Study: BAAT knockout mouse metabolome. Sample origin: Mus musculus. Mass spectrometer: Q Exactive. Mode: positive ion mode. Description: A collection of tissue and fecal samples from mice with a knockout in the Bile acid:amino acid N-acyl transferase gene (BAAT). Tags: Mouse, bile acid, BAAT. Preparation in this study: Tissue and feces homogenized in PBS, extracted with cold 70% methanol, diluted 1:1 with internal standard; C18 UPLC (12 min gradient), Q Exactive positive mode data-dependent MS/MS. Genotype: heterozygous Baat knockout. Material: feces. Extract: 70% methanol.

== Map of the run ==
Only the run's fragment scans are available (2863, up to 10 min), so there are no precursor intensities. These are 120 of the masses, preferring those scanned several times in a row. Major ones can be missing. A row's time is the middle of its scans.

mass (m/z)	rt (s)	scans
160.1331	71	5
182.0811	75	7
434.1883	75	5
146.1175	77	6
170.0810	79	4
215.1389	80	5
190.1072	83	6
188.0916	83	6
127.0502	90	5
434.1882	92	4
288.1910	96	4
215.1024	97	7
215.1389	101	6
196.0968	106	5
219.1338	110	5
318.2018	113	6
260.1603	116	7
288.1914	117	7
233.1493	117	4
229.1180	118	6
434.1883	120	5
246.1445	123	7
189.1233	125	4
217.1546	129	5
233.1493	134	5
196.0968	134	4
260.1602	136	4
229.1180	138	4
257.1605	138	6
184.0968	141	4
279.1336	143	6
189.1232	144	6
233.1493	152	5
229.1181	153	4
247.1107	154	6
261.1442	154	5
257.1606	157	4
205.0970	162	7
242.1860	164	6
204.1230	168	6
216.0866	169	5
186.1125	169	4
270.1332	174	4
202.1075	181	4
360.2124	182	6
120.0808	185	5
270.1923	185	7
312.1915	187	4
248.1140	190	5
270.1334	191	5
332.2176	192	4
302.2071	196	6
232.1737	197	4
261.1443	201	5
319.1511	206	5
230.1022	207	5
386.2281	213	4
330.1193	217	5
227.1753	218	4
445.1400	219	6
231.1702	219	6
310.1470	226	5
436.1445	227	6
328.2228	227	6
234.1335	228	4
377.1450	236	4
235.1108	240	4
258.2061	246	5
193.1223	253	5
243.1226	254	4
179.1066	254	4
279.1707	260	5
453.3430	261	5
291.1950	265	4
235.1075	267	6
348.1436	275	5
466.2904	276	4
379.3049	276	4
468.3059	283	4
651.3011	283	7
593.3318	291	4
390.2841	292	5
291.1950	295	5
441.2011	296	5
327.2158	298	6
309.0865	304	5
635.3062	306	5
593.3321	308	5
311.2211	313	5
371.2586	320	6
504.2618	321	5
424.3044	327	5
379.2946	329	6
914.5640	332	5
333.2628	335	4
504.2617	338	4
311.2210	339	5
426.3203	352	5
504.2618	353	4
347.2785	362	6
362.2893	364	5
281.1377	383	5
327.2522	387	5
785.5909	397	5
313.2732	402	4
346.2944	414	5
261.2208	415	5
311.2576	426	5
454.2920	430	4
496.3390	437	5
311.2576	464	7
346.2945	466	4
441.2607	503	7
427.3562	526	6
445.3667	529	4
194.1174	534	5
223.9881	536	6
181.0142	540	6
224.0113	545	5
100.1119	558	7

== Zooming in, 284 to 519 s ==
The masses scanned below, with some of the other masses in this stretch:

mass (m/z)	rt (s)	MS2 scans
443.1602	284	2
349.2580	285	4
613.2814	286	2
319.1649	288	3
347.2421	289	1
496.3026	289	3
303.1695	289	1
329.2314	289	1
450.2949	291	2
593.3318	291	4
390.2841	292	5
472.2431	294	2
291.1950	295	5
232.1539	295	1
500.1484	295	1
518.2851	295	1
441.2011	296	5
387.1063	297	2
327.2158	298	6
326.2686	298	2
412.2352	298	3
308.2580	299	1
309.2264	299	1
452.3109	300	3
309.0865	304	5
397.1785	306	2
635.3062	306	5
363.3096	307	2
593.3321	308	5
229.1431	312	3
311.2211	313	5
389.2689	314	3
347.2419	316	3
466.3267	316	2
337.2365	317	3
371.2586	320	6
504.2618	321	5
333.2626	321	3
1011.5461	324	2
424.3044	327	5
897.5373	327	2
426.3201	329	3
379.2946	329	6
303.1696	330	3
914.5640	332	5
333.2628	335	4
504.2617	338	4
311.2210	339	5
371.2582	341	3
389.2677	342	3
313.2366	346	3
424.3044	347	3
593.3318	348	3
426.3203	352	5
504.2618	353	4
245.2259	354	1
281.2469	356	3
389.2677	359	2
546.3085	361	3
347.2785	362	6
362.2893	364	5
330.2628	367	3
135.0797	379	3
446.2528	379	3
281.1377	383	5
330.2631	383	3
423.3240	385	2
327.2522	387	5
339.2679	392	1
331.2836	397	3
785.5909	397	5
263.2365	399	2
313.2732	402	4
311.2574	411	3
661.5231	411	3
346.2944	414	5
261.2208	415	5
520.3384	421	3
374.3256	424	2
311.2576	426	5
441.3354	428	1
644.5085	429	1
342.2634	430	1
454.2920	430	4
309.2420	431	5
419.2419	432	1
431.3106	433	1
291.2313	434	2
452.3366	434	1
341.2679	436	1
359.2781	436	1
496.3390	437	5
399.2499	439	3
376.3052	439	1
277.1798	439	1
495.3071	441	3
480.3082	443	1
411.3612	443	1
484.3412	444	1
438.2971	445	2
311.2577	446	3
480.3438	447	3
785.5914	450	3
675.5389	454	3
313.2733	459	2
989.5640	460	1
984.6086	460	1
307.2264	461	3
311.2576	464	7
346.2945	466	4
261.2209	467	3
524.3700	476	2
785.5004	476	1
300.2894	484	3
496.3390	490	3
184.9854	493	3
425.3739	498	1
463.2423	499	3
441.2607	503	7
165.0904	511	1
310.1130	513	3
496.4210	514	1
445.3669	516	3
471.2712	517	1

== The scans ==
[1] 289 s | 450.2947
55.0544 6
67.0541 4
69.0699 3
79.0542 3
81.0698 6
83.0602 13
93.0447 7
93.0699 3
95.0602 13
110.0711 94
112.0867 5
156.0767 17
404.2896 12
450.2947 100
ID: Likely formula C24H39N3O5 ([M+H]+, ion C24H40N3O5+).
Peak formulas, by exact mass:
  55.0544 C4H7+
  67.0541 C5H7+
  81.0698 C6H9+
  83.0602 C4H7N2+
  93.0447 C5H5N2+
  95.0602 C5H7N2+
  110.0711 C5H8N3+
  112.0867 C5H10N3+
  156.0767 C6H10N3O2+
  404.2896 C23H38N3O3+
  450.2947 precursor

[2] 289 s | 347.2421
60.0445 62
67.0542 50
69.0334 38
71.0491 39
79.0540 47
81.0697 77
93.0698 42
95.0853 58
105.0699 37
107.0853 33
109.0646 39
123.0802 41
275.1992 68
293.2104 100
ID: A weak lead: FA 18:1;O4, C18H34O6, [M+H]+.
Peak formulas, by exact mass:
  67.0542 C5H7+
  69.0334 C4H5O+
  71.0491 C4H7O+
  79.0540 C6H7+
  81.0697 C6H9+
  93.0698 C7H9+
  95.0853 C7H11+
  105.0699 C8H9+
  107.0853 C8H11+
  109.0646 C7H9O+
  123.0802 C8H11O+
  275.1992 C18H27O2+
  293.2104 C18H29O3+

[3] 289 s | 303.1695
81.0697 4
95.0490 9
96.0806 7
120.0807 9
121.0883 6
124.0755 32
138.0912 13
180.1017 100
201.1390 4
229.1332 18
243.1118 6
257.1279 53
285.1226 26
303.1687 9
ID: Best ion formula, uncertain: C17H23N2O3+. May be an in-source fragment.
Peak formulas, by exact mass:
  81.0697 C6H9+
  95.0490 C6H7O+
  96.0806 C6H10N+
  120.0807 C8H10N+
  124.0755 C7H10NO+
  138.0912 C8H12NO+
  180.1017 C10H14NO2+
  201.1390 C13H17N2+
  229.1332 C14H17N2O+
  243.1118 C14H15N2O2+
  257.1279 C15H17N2O2+
  303.1687 precursor

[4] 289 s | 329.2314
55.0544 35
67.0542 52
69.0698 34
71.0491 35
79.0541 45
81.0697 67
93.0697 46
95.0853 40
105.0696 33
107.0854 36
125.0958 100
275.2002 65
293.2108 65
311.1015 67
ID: Comes out with scan 2, and the two masses fit one molecule, C18H34O6, as [M+H]+ there and [M+H-H2O]+ here. Without that clue: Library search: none. No confident formula. Precursor loses 2 H2O to 293.2108, 3 H2O to 275.2002. By mass alone: 125.0958 C8H13O+, 107.0854 C8H11+, 105.0696 C8H9+, 95.0853 C7H11+, 93.0697 C7H9+, 81.0697 C6H9+, 79.0541 C6H7+, 71.0491 C4H7O+, 69.0698 C5H9+, 67.0542 C5H7+, 55.0544 C4H7+.

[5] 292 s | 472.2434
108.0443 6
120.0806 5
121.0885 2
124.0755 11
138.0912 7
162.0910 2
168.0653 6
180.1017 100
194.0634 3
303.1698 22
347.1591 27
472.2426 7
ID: Best ion formula, uncertain: C25H34N3O6+. This ion alone may not settle the call.
Peak formulas, by exact mass:
  108.0443 C6H6NO+
  120.0806 C8H10N+
  124.0755 C7H10NO+
  138.0912 C8H12NO+
  168.0653 C8H10NO3+
  180.1017 C10H14NO2+
  303.1698 C17H23N2O3+
  347.1591 C18H23N2O5+
  472.2426 precursor

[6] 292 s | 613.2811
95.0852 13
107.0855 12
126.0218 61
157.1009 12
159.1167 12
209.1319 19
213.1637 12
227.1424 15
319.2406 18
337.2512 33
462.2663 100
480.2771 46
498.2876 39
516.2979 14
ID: The ion is C26H49N2O10S2+. Class: Steroids and steroid derivatives.
Peak formulas, by exact mass:
  95.0852 C7H11+
  107.0855 C8H11+
  126.0218 C2H8NO3S+
  157.1009 C12H13+
  159.1167 C12H15+
  213.1637 C16H21+
  227.1424 C16H19O+
  516.2979 C26H46NO7S+

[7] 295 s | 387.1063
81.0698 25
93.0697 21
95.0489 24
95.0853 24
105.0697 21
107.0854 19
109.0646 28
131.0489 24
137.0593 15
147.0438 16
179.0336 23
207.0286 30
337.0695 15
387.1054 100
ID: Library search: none. No confident formula. By mass alone: 109.0646 C7H9O+, 107.0854 C8H11+, 105.0697 C8H9+, 95.0853 C7H11+, 95.0489 C6H7O+, 93.0697 C7H9+, 81.0698 C6H9+.

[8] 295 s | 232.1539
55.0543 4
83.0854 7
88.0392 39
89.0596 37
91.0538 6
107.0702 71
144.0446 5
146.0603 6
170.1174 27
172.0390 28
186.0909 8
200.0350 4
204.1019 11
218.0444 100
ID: The ion is C11H22NO4+.
Peak formulas, by exact mass:
  83.0854 C6H11+
  88.0392 C3H6NO2+
  89.0596 C4H9O2+
  91.0538 C7H7+
  107.0702 C4H11O3+
  170.1174 C9H16NO2+

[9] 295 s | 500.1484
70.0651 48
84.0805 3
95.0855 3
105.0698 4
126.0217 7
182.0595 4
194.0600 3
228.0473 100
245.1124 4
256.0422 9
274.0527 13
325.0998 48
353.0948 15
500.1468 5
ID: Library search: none. Candidate ion formulas, none certain: C24H26N3O7S+ 0.15. By mass alone: 70.0651 C4H8N+.

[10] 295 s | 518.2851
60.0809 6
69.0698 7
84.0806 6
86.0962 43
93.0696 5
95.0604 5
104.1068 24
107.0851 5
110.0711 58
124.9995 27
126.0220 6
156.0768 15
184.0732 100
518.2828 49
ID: Best ion formula, uncertain: C23H46NNaO8P+. Class: Glycerophospholipids. This ion alone may not settle the call.
Peak formulas, by exact mass:
  60.0809 C3H10N+
  69.0698 C5H9+
  84.0806 C5H10N+
  86.0962 C5H12N+
  93.0696 C7H9+
  104.1068 C5H14NO+
  107.0851 C8H11+
  518.2828 precursor

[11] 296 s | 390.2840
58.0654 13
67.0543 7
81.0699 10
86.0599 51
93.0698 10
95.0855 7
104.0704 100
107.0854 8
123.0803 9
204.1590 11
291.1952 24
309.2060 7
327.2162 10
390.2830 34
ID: Best ion formula, uncertain: C20H40NO6+. A better scan would help confirm this.
Peak formulas, by exact mass:
  58.0654 C3H8N+
  67.0543 C5H7+
  81.0699 C6H9+
  86.0599 C4H8NO+
  93.0698 C7H9+
  95.0855 C7H11+
  104.0704 C4H10NO2+
  107.0854 C8H11+
  123.0803 C8H11O+
  204.1590 C10H22NO3+
  291.1952 C18H27O3+
  309.2060 C18H29O4+
  327.2162 C18H31O5+
  390.2830 precursor

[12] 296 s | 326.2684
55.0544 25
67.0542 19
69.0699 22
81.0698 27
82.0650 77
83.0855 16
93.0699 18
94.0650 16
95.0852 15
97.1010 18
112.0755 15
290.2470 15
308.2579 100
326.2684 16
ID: A weak lead: SPB 19:3;O3, C19H35NO3, [M+H]+.
Peak formulas, by exact mass:
  55.0544 C4H7+
  67.0542 C5H7+
  69.0699 C5H9+
  81.0698 C6H9+
  82.0650 C5H8N+
  83.0855 C6H11+
  93.0699 C7H9+
  94.0650 C6H8N+
  95.0852 C7H11+
  97.1010 C7H13+
  112.0755 C6H10NO+
  290.2470 C19H32NO+
  308.2579 C19H34NO2+
  326.2684 precursor

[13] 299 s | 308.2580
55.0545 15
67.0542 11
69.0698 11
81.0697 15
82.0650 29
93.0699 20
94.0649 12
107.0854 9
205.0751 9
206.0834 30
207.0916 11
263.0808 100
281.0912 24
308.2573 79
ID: Appears at about the same time as scan 12, and the two masses fit one molecule, C19H35NO3, as [M+H]+ there and [M+H-H2O]+ here. So this ion is probably C19H34NO2+.

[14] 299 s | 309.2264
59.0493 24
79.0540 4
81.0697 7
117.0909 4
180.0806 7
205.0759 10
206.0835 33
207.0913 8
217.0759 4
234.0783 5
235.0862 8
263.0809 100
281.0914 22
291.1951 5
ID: Best ion formula, uncertain: C15H33O6+. Much of the strong signal is not assigned to this ion.

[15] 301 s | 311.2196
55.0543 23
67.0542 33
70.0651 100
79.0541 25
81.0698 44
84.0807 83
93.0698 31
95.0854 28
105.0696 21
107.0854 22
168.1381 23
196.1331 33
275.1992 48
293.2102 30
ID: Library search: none. No confident formula. Precursor loses H2O to 293.2102, 2 H2O to 275.1992. By mass alone: 107.0854 C8H11+, 105.0696 C8H9+, 95.0854 C7H11+, 93.0698 C7H9+, 84.0807 C5H10N+, 81.0698 C6H9+, 79.0541 C6H7+, 70.0651 C4H8N+, 67.0542 C5H7+, 55.0543 C4H7+.

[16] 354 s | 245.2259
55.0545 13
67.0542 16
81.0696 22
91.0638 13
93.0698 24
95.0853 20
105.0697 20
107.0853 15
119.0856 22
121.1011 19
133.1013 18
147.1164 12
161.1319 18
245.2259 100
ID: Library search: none. No confident formula. By mass alone: 161.1319 C12H17+, 147.1164 C11H15+, 133.1013 C10H13+, 121.1011 C9H13+, 119.0856 C9H11+, 107.0853 C8H11+, 105.0697 C8H9+, 95.0853 C7H11+, 93.0698 C7H9+, 81.0696 C6H9+, 67.0542 C5H7+, 55.0545 C4H7+.

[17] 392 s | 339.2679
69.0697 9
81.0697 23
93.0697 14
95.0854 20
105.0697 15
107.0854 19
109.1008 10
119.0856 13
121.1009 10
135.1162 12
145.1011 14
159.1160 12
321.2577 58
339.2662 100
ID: Best ion formula, uncertain: C24H35O+.
Peak formulas, by exact mass:
  69.0697 C5H9+
  81.0697 C6H9+
  93.0697 C7H9+
  95.0854 C7H11+
  105.0697 C8H9+
  107.0854 C8H11+
  109.1008 C8H13+
  119.0856 C9H11+
  121.1009 C9H13+
  135.1162 C10H15+
  145.1011 C11H13+
  159.1160 C12H15+
  321.2577 C24H33+
  339.2662 precursor

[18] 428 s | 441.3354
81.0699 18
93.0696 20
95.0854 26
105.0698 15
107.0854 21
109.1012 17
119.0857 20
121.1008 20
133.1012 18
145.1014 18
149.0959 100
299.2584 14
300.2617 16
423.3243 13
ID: The ion is C29H45O3+.
Peak formulas, by exact mass:
  81.0699 C6H9+
  93.0696 C7H9+
  95.0854 C7H11+
  105.0698 C8H9+
  107.0854 C8H11+
  109.1012 C8H13+
  119.0857 C9H11+
  121.1008 C9H13+
  133.1012 C10H13+
  145.1014 C11H13+
  149.0959 C10H13O+
  299.2584 C18H35O3+
  423.3243 C29H43O2+

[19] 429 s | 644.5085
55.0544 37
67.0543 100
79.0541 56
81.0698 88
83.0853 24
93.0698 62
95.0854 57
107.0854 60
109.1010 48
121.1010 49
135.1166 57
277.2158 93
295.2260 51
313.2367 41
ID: Likely formula C36H66O8 ([M+NH4]+, ion C36H70NO8+).
Peak formulas, by exact mass:
  55.0544 C4H7+
  67.0543 C5H7+
  79.0541 C6H7+
  81.0698 C6H9+
  83.0853 C6H11+
  93.0698 C7H9+
  95.0854 C7H11+
  107.0854 C8H11+
  109.1010 C8H13+
  121.1010 C9H13+
  135.1166 C10H15+
  277.2158 C18H29O2+
  295.2260 C18H31O3+
  313.2367 C18H33O4+

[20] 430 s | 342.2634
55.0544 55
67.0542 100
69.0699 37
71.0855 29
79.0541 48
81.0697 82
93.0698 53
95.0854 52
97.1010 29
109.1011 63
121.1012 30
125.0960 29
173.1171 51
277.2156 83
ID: The ion is C19H36NO4+.
Peak formulas, by exact mass:
  55.0544 C4H7+
  67.0542 C5H7+
  69.0699 C5H9+
  71.0855 C5H11+
  79.0541 C6H7+
  81.0697 C6H9+
  93.0698 C7H9+
  95.0854 C7H11+
  97.1010 C7H13+
  109.1011 C8H13+
  121.1012 C9H13+
  125.0960 C8H13O+
  173.1171 C9H17O3+
  277.2156 C18H29O2+

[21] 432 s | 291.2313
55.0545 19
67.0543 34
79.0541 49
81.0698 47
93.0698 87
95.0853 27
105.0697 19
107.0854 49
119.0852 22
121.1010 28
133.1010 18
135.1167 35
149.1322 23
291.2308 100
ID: The ion is C19H31O2+.
Peak formulas, by exact mass:
  55.0545 C4H7+
  67.0543 C5H7+
  79.0541 C6H7+
  81.0698 C6H9+
  93.0698 C7H9+
  95.0853 C7H11+
  105.0697 C8H9+
  107.0854 C8H11+
  119.0852 C9H11+
  121.1010 C9H13+
  133.1010 C10H13+
  135.1167 C10H15+
  149.1322 C11H17+
  291.2308 precursor

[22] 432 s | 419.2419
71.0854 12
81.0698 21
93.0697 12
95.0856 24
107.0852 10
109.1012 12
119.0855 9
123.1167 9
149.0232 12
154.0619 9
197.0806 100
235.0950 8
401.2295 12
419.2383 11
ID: The ion is C24H35O6+.
Peak formulas, by exact mass:
  71.0854 C5H11+
  81.0698 C6H9+
  93.0697 C7H9+
  95.0856 C7H11+
  107.0852 C8H11+
  109.1012 C8H13+
  119.0855 C9H11+
  123.1167 C9H15+
  149.0232 C8H5O3+
  197.0806 C10H13O4+
  419.2383 precursor

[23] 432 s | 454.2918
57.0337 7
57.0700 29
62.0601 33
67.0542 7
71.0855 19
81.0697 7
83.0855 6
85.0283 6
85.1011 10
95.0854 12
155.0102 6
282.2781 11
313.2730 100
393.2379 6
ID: lysophosphatidylethanolamine; LPE 16:0; C21H44NO7P; [M+H]+. Branching and the place of the chain on the backbone are not determined.
Peak formulas, by exact mass:
  57.0337 C3H5O+
  57.0700 C4H9+
  62.0601 C2H8NO+
  67.0542 C5H7+
  71.0855 C5H11+
  81.0697 C6H9+
  83.0855 C6H11+
  85.0283 C4H5O2+
  85.1011 C6H13+
  95.0854 C7H11+
  155.0102 C3H8O5P+
  282.2781 C18H36NO+
  313.2730 C19H37O3+
  393.2379 C19H38O6P+

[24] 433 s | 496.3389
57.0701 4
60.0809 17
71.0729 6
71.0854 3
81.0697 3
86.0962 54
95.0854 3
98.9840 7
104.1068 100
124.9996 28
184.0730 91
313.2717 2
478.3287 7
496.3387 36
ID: Level 3: LPC 16:0 | C24H50NO7P | [M+H]+. The spectrum gives chain length, not branching or attachment site.
Peak formulas, by exact mass:
  60.0809 C3H10N+
  86.0962 C5H12N+
  98.9840 H4O4P+
  104.1068 C5H14NO+
  124.9996 C2H6O4P+
  184.0730 C5H15NO4P+
  478.3287 C24H49NO6P+
  496.3387 precursor

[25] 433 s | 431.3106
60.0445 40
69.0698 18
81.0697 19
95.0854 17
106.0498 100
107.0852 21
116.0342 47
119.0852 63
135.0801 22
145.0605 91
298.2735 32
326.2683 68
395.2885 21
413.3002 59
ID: Likely formula C22H42N2O6 ([M+H]+, ion C22H43N2O6+).
Peak formulas, by exact mass:
  60.0445 C2H6NO+
  69.0698 C5H9+
  81.0697 C6H9+
  95.0854 C7H11+
  106.0498 C3H8NO3+
  107.0852 C8H11+
  116.0342 C4H6NO3+
  119.0852 C9H11+
  135.0801 C9H11O+
  145.0605 C5H9N2O3+
  298.2735 C18H36NO2+
  326.2683 C19H36NO3+
  395.2885 C22H39N2O4+
  413.3002 C22H41N2O5+

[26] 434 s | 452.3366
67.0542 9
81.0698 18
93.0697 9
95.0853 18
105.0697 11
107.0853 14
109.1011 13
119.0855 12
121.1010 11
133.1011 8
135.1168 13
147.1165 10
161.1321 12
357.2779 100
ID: The ion is C26H46NO5+.
Peak formulas, by exact mass:
  67.0542 C5H7+
  81.0698 C6H9+
  93.0697 C7H9+
  95.0853 C7H11+
  105.0697 C8H9+
  107.0853 C8H11+
  109.1011 C8H13+
  119.0855 C9H11+
  121.1010 C9H13+
  133.1011 C10H13+
  135.1168 C10H15+
  147.1165 C11H15+
  161.1321 C12H17+
  357.2779 C24H37O2+

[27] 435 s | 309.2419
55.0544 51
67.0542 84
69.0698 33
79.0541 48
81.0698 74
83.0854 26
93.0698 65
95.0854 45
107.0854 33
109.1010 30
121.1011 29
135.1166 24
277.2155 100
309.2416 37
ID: The ion is C19H33O3+. Class: Fatty Acyls.
Peak formulas, by exact mass:
  55.0544 C4H7+
  67.0542 C5H7+
  69.0698 C5H9+
  79.0541 C6H7+
  81.0698 C6H9+
  83.0854 C6H11+
  93.0698 C7H9+
  95.0854 C7H11+
  107.0854 C8H11+
  109.1010 C8H13+
  121.1011 C9H13+
  135.1166 C10H15+
  277.2155 C18H29O2+
  309.2416 precursor

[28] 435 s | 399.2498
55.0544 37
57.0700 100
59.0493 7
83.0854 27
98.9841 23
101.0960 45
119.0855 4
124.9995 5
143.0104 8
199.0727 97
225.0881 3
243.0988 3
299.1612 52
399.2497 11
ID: [M+H]+ of C18H39O7P: Tri(butoxyethyl)phosphate, CCCCOCCOP(=O)(OCCOCCCC)OCCOCCCC.
Peak formulas, by exact mass:
  55.0544 C4H7+
  57.0700 C4H9+ (*CCCC)
  59.0493 C3H7O+
  83.0854 C6H11+
  98.9841 H4O4P+
  101.0960 C6H13O+ (*CCOCCCC)
  119.0855 C9H11+
  124.9995 C2H6O4P+
  143.0104 C2H8O5P+
  199.0727 C6H16O5P+
  299.1612 C12H28O6P+ (*OP(=O)(OCCOCCCC)OCCOCCCC)
  399.2497 precursor
Chance of each structure for C18H39O7P [M+H]+:
  0.97 Tri(butoxyethyl)phosphate, CCCCOCCOP(=O)(OCCOCCCC)OCCOCCCC
  0.03 something else

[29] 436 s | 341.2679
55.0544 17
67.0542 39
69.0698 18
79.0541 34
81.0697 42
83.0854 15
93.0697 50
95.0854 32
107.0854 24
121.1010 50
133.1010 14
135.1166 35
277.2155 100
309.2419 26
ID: The ion is C20H37O4+. Class: Fatty Acyls.
Peak formulas, by exact mass:
  55.0544 C4H7+
  67.0542 C5H7+
  69.0698 C5H9+
  79.0541 C6H7+
  81.0697 C6H9+
  83.0854 C6H11+
  93.0697 C7H9+
  95.0854 C7H11+
  107.0854 C8H11+
  121.1010 C9H13+
  133.1010 C10H13+
  135.1166 C10H15+
  277.2155 C18H29O2+
  309.2419 C19H33O3+

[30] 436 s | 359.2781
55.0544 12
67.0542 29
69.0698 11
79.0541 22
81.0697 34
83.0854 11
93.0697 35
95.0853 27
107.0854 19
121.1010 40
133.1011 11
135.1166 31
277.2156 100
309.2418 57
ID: Likely formula C20H38O5 ([M+H]+, ion C20H39O5+).
Peak formulas, by exact mass:
  55.0544 C4H7+
  67.0542 C5H7+
  69.0698 C5H9+
  79.0541 C6H7+
  81.0697 C6H9+
  83.0854 C6H11+
  93.0697 C7H9+
  95.0853 C7H11+
  107.0854 C8H11+
  121.1010 C9H13+
  133.1011 C10H13+
  135.1166 C10H15+
  277.2156 C18H29O2+
  309.2418 C19H33O3+

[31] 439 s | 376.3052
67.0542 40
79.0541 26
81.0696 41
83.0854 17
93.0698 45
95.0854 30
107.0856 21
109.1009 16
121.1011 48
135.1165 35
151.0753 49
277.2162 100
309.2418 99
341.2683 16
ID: Comes out with scan 30, and together they fit one molecule, C20H38O5, as [M+H]+ there and [M+NH4]+ here. So this ion is probably C20H42NO5+.
Peak formulas, by exact mass:
  67.0542 C5H7+
  79.0541 C6H7+
  81.0696 C6H9+
  83.0854 C6H11+
  93.0698 C7H9+
  95.0854 C7H11+
  107.0856 C8H11+
  109.1009 C8H13+
  121.1011 C9H13+
  135.1165 C10H15+
  151.0753 C9H11O2+
  277.2162 C18H29O2+
  309.2418 C19H33O3+
  341.2683 C20H37O4+

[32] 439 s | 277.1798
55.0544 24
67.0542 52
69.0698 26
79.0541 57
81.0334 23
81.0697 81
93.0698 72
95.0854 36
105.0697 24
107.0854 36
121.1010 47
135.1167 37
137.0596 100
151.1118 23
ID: The ion is C17H25O3+.
Peak formulas, by exact mass:
  55.0544 C4H7+
  67.0542 C5H7+
  69.0698 C5H9+
  79.0541 C6H7+
  81.0334 C5H5O+
  81.0697 C6H9+
  93.0698 C7H9+
  95.0854 C7H11+
  105.0697 C8H9+
  107.0854 C8H11+
  121.1010 C9H13+
  135.1167 C10H15+
  137.0596 C8H9O2+
  151.1118 C10H15O+

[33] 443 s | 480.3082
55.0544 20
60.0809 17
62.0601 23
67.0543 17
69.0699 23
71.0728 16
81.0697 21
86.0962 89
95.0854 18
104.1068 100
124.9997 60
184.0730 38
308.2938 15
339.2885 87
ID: The ion is C23H47NO7P+.
Peak formulas, by exact mass:
  55.0544 C4H7+
  60.0809 C3H10N+
  62.0601 C2H8NO+
  67.0543 C5H7+
  69.0699 C5H9+
  81.0697 C6H9+
  86.0962 C5H12N+
  95.0854 C7H11+
  104.1068 C5H14NO+
  124.9997 C2H6O4P+
  184.0730 C5H15NO4P+
  308.2938 C20H38NO+
  339.2885 C21H39O3+

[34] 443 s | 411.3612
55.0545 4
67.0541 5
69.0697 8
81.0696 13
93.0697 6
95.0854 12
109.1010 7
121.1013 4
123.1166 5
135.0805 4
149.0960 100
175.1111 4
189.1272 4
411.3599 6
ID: The ion is C29H47O+. Class: Prenol lipids.
Peak formulas, by exact mass:
  55.0545 C4H7+
  67.0541 C5H7+
  69.0697 C5H9+
  81.0696 C6H9+
  93.0697 C7H9+
  95.0854 C7H11+
  109.1010 C8H13+
  121.1013 C9H13+
  123.1166 C9H15+
  135.0805 C9H11O+
  149.0960 C10H13O+
  411.3599 precursor

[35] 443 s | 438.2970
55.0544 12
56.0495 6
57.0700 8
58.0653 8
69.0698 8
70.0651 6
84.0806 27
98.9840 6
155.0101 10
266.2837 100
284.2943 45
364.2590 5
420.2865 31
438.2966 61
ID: [M+H]+ of C21H44NO6P. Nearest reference: LPE O-16:1; the fit is partial.
Peak formulas, by exact mass:
  84.0806 C5H10N+
  98.9840 H4O4P+
  155.0101 C3H8O5P+
  266.2837 C18H36N+
  284.2943 C18H38NO+
  364.2590 C18H39NO4P+
  420.2865 C21H43NO5P+
  438.2966 precursor

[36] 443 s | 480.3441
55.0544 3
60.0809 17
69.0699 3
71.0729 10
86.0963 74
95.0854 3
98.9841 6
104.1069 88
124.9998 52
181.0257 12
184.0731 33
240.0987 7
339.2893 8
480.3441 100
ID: The ion is C24H51NO6P+.
Peak formulas, by exact mass:
  60.0809 C3H10N+
  86.0963 C5H12N+
  98.9841 H4O4P+
  104.1069 C5H14NO+
  124.9998 C2H6O4P+
  181.0257 C5H10O5P+
  184.0731 C5H15NO4P+
  240.0987 C8H19NO5P+
  339.2893 C21H39O3+
  480.3441 precursor

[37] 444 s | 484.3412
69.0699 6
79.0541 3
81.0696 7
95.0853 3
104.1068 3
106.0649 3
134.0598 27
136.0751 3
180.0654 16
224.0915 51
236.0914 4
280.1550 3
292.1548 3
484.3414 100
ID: Precursor ion composition C30H46NO4+; no structure assigned.
Peak formulas, by exact mass:
  69.0699 C5H9+
  79.0541 C6H7+
  81.0696 C6H9+
  95.0853 C7H11+
  104.1068 C5H14NO+
  106.0649 C7H8N+
  134.0598 C8H8NO+
  136.0751 C8H10NO+
  180.0654 C9H10NO3+
  224.0915 C11H14NO4+
  236.0914 C12H14NO4+
  280.1550 C15H22NO4+
  292.1548 C16H22NO4+
  484.3414 precursor

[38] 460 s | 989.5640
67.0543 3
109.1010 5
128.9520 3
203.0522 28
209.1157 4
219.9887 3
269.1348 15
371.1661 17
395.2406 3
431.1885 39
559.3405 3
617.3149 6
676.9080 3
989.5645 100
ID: Likely formula C48H86O19 ([M+Na]+, ion C48H86NaO19+). This ion alone may not settle the call.
Peak formulas, by exact mass:
  67.0543 C5H7+
  109.1010 C8H13+
  203.0522 C6H12NaO6+
  269.1348 C12H22NaO5+
  371.1661 C16H28NaO8+
  431.1885 C18H32NaO10+
  989.5645 precursor

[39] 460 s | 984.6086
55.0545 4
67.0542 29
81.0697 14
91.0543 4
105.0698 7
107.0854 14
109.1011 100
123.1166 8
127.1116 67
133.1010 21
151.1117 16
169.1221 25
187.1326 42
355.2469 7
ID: Comes out with scan 38, and together they fit one molecule, C48H86O19, as [M+Na]+ there and [M+NH4]+ here. So this ion is probably C48H90NO19+.
Peak formulas, by exact mass:
  55.0545 C4H7+
  67.0542 C5H7+
  81.0697 C6H9+
  91.0543 C7H7+
  105.0698 C8H9+
  107.0854 C8H11+
  109.1011 C8H13+
  123.1166 C9H15+
  127.1116 C8H15O+
  133.1010 C10H13+
  151.1117 C10H15O+
  169.1221 C10H17O2+
  187.1326 C10H19O3+
  355.2469 C20H35O5+
Chance of each structure for C48H86O19 [M+NH4]+:
  0.17 Halymecin B, CCCCCC(O)CC(CC(=O)OC(CCCCC)CC(O)CC(=O)OC(CCCCC)CC(CC(=O)OC(CCCCC)CC(O)CC(=O)O)OC(C)=O)OC1OC(CO)C(O)C(O)C1O
  0.05 CCCCCC(CC(CC(=O)OC(CCCCC)CC(O)CC(=O)OC(CCCCC)CC(O)CC(=O)OC(CCCCC)CC(O)CC(=O)O)OC1OC(CO)C(O)C(O)C1O)OC(C)=O (in silico)
  0.78 something else

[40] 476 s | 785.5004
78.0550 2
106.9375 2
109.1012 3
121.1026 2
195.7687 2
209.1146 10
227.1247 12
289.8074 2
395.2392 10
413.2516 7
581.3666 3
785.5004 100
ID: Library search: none. No confident formula. By mass alone: 109.1012 C8H13+, 78.0550 C2H8NO2+.

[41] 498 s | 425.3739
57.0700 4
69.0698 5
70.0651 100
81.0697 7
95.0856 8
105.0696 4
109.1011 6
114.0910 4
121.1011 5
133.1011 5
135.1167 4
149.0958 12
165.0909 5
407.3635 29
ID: Best ion formula, uncertain: C25H49N2O3+.
Peak formulas, by exact mass:
  57.0700 C4H9+
  69.0698 C5H9+
  70.0651 C4H8N+
  81.0697 C6H9+
  95.0856 C7H11+
  109.1011 C8H13+
  114.0910 C6H12NO+
  121.1011 C9H13+
  133.1011 C10H13+
  149.0958 C10H13O+
  165.0909 C10H13O2+
  407.3635 C25H47N2O2+

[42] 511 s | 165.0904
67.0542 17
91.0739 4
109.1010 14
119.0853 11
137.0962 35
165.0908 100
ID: Tentatively Duroquinone, CC1=C(C)C(=O)C(C)=C(C)C1=O (C10H12O2, [M+H]+).
Peak formulas, by exact mass:
  67.0542 C5H7+
  109.1010 C8H13+
  119.0853 C9H11+
  137.0962 C9H13O+
  165.0908 precursor
Chance of each structure for C10H12O2 [M+H]+:
  0.66 Duroquinone, CC1=C(C)C(=O)C(C)=C(C)C1=O
  0.34 something else

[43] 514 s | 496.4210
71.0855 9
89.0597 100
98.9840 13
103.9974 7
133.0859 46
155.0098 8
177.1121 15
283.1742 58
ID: Likely formula C26H54O7 ([M+NH4]+, ion C26H58NO7+).
Peak formulas, by exact mass:
  71.0855 C5H11+
  283.1742 C12H27O7+

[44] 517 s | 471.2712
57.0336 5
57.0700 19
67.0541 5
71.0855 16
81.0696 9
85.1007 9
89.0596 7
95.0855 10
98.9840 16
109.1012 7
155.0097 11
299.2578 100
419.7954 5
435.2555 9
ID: [M+H]+ of LPG 15:0, C21H43O9P.
Peak formulas, by exact mass:
  57.0336 C3H5O+
  57.0700 C4H9+
  67.0541 C5H7+
  71.0855 C5H11+
  81.0696 C6H9+
  85.1007 C6H13+
  89.0596 C4H9O2+
  95.0855 C7H11+
  98.9840 H4O4P+
  109.1012 C8H13+
  155.0097 C3H8O5P+
  299.2578 C18H35O3+

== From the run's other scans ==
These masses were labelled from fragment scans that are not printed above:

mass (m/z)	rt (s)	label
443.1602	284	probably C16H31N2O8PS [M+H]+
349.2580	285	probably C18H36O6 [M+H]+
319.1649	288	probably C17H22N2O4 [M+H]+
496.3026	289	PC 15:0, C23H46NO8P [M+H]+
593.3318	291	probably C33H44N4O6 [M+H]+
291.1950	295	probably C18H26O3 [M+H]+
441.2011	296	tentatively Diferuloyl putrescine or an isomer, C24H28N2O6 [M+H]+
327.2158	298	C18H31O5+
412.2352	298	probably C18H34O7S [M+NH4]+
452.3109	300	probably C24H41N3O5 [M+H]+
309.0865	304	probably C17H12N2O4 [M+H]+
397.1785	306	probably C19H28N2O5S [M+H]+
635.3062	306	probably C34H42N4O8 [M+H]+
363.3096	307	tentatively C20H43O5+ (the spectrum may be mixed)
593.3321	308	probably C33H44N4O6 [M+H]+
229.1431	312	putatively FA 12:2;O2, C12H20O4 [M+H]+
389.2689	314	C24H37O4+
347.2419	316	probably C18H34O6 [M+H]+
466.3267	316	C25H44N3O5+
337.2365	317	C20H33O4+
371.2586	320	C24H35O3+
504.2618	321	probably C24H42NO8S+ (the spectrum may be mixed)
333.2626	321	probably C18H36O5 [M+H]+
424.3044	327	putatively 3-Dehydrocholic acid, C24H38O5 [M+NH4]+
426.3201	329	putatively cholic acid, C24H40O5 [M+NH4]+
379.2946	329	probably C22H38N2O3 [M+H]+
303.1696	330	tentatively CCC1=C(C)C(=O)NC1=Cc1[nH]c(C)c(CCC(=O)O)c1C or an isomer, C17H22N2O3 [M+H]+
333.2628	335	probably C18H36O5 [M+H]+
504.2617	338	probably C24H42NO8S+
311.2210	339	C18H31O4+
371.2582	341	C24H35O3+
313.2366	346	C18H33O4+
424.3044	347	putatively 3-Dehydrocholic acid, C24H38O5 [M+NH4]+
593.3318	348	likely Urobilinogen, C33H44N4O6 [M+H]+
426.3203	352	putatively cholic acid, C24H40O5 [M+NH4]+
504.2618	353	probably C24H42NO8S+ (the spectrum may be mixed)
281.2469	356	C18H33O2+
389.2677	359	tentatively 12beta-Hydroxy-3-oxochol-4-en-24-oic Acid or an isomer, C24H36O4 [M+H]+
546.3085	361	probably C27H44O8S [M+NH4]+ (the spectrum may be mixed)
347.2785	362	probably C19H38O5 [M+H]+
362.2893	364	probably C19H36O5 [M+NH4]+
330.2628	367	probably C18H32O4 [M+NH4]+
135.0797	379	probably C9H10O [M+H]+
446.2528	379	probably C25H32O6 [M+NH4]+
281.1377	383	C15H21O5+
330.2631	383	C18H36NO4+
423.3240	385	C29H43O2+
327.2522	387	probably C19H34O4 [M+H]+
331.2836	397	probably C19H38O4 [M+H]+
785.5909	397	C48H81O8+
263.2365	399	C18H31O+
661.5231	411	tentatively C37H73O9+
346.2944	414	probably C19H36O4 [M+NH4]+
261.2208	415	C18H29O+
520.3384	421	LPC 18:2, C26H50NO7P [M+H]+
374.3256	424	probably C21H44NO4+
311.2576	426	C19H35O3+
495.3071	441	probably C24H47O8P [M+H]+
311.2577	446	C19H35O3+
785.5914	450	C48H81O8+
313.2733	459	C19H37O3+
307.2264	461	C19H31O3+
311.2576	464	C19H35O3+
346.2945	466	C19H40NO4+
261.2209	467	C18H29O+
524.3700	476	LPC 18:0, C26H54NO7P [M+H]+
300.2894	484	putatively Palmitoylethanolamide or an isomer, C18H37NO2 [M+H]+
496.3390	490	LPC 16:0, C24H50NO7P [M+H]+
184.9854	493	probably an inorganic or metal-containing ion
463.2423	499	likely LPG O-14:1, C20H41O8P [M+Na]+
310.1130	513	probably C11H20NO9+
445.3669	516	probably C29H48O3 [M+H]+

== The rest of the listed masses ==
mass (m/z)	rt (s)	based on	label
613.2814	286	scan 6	C26H49N2O10S2+
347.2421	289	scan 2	tentatively FA 18:1;O4, C18H34O6 [M+H]+
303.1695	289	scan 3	tentatively C17H23N2O3+
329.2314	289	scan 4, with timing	probably [M+H-H2O]+ of the molecule that gives 347.2421 (tentatively FA 18:1;O4)
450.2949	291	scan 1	probably C24H39N3O5 [M+H]+
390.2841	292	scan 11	tentatively C20H40NO6+
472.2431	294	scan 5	tentatively C25H34N3O6+
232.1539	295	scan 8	C11H22NO4+
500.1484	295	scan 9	unassigned
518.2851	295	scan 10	tentatively C23H46NNaO8P+
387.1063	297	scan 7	unassigned
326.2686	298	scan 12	tentatively SPB 19:3;O3, C19H35NO3 [M+H]+
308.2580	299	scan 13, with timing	probably [M+H-H2O]+ of the molecule that gives 326.2686 (tentatively SPB 19:3;O3)
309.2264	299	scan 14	tentatively C15H33O6+ (the spectrum may be mixed)
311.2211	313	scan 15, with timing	probably [M+H-2H2O]+ of the molecule that gives 347.2419 (C18H34O6)
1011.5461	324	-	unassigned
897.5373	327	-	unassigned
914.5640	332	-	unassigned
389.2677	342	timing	probably [M+H-H2O]+ of the molecule that gives 424.3044 (putatively 3-Dehydrocholic acid)
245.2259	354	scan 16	unassigned
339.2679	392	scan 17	tentatively C24H35O+
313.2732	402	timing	probably [M+H-H2O]+ of the molecule that gives 331.2836 (C19H38O4)
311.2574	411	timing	probably [M+H-H2O]+ of the molecule that gives 346.2944 (C19H36O4)
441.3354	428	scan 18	C29H45O3+
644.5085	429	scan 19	probably C36H66O8 [M+NH4]+
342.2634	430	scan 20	C19H36NO4+
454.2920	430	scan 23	LPE 16:0, C21H44NO7P [M+H]+
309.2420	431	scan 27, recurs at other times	C19H33O3+ (perhaps background, or a peak's tail)
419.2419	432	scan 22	C24H35O6+
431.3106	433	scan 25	probably C22H42N2O6 [M+H]+
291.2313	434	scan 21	C19H31O2+
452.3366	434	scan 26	C26H46NO5+
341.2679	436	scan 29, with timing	probably [M+H-H2O]+ of the molecule that gives 359.2781 (C20H38O5)
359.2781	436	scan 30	probably C20H38O5 [M+H]+
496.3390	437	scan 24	LPC 16:0, C24H50NO7P [M+H]+
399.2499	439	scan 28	Tri(butoxyethyl)phosphate, C18H39O7P [M+H]+, usually a lab contaminant
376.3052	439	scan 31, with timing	probably [M+NH4]+ of the molecule that gives 359.2781 (C20H38O5)
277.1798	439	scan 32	C17H25O3+
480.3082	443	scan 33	C23H47NO7P+
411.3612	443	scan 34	C29H47O+
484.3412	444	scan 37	C30H46NO4+
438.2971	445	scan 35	tentatively LPE O-16:1 or an isomer, C21H44NO6P [M+H]+
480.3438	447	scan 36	C24H51NO6P+
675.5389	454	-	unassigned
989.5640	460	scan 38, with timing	probably [M+Na]+ of the molecule that gives 984.6086 (C48H86O19)
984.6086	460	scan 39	probably C48H86O19 [M+NH4]+
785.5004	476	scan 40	unassigned
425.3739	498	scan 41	tentatively C25H49N2O3+
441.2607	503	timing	probably [M+H]+ of the molecule that gives 463.2423 (likely LPG O-14:1)
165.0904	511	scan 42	tentatively Duroquinone, C10H12O2 [M+H]+
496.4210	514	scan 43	probably C26H54O7 [M+NH4]+
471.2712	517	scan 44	LPG 15:0, C21H43O9P [M+H]+

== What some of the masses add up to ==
- At 289 s, 2 masses probably come from one molecule, tentatively FA 18:1;O4 (C18H34O6): 347.2421 [M+H]+ and 329.2314 [M+H-H2O]+.
- At 298 s, 2 masses probably come from one molecule, tentatively SPB 19:3;O3 (C19H35NO3): 326.2686 [M+H]+ and 308.2580 [M+H-H2O]+.
- At 316 s, 2 masses probably come from one molecule, C18H34O6: 347.2419 [M+H]+ and 311.2211 [M+H-2H2O]+.
- At 347 s, 2 masses probably come from one molecule, putatively 3-Dehydrocholic acid (C24H38O5): 424.3044 [M+NH4]+ and 389.2677 [M+H-H2O]+.
- At 397 s, 2 masses probably come from one molecule, C19H38O4: 331.2836 [M+H]+ and 313.2732 [M+H-H2O]+.
- At 414 s, 2 masses probably come from one molecule, C19H36O4: 346.2944 [M+NH4]+ and 311.2574 [M+H-H2O]+.
- At 436 s, 3 masses probably come from one molecule, C20H38O5: 359.2781 [M+H]+, 376.3052 [M+NH4]+ and 341.2679 [M+H-H2O]+.
- At 460 s, 2 masses probably come from one molecule, C48H86O19: 984.6086 [M+NH4]+ and 989.5640 [M+Na]+.
- At 499 s, 2 masses probably come from one molecule, likely LPG O-14:1 (C20H41O8P): 463.2423 [M+Na]+ and 441.2607 [M+H]+.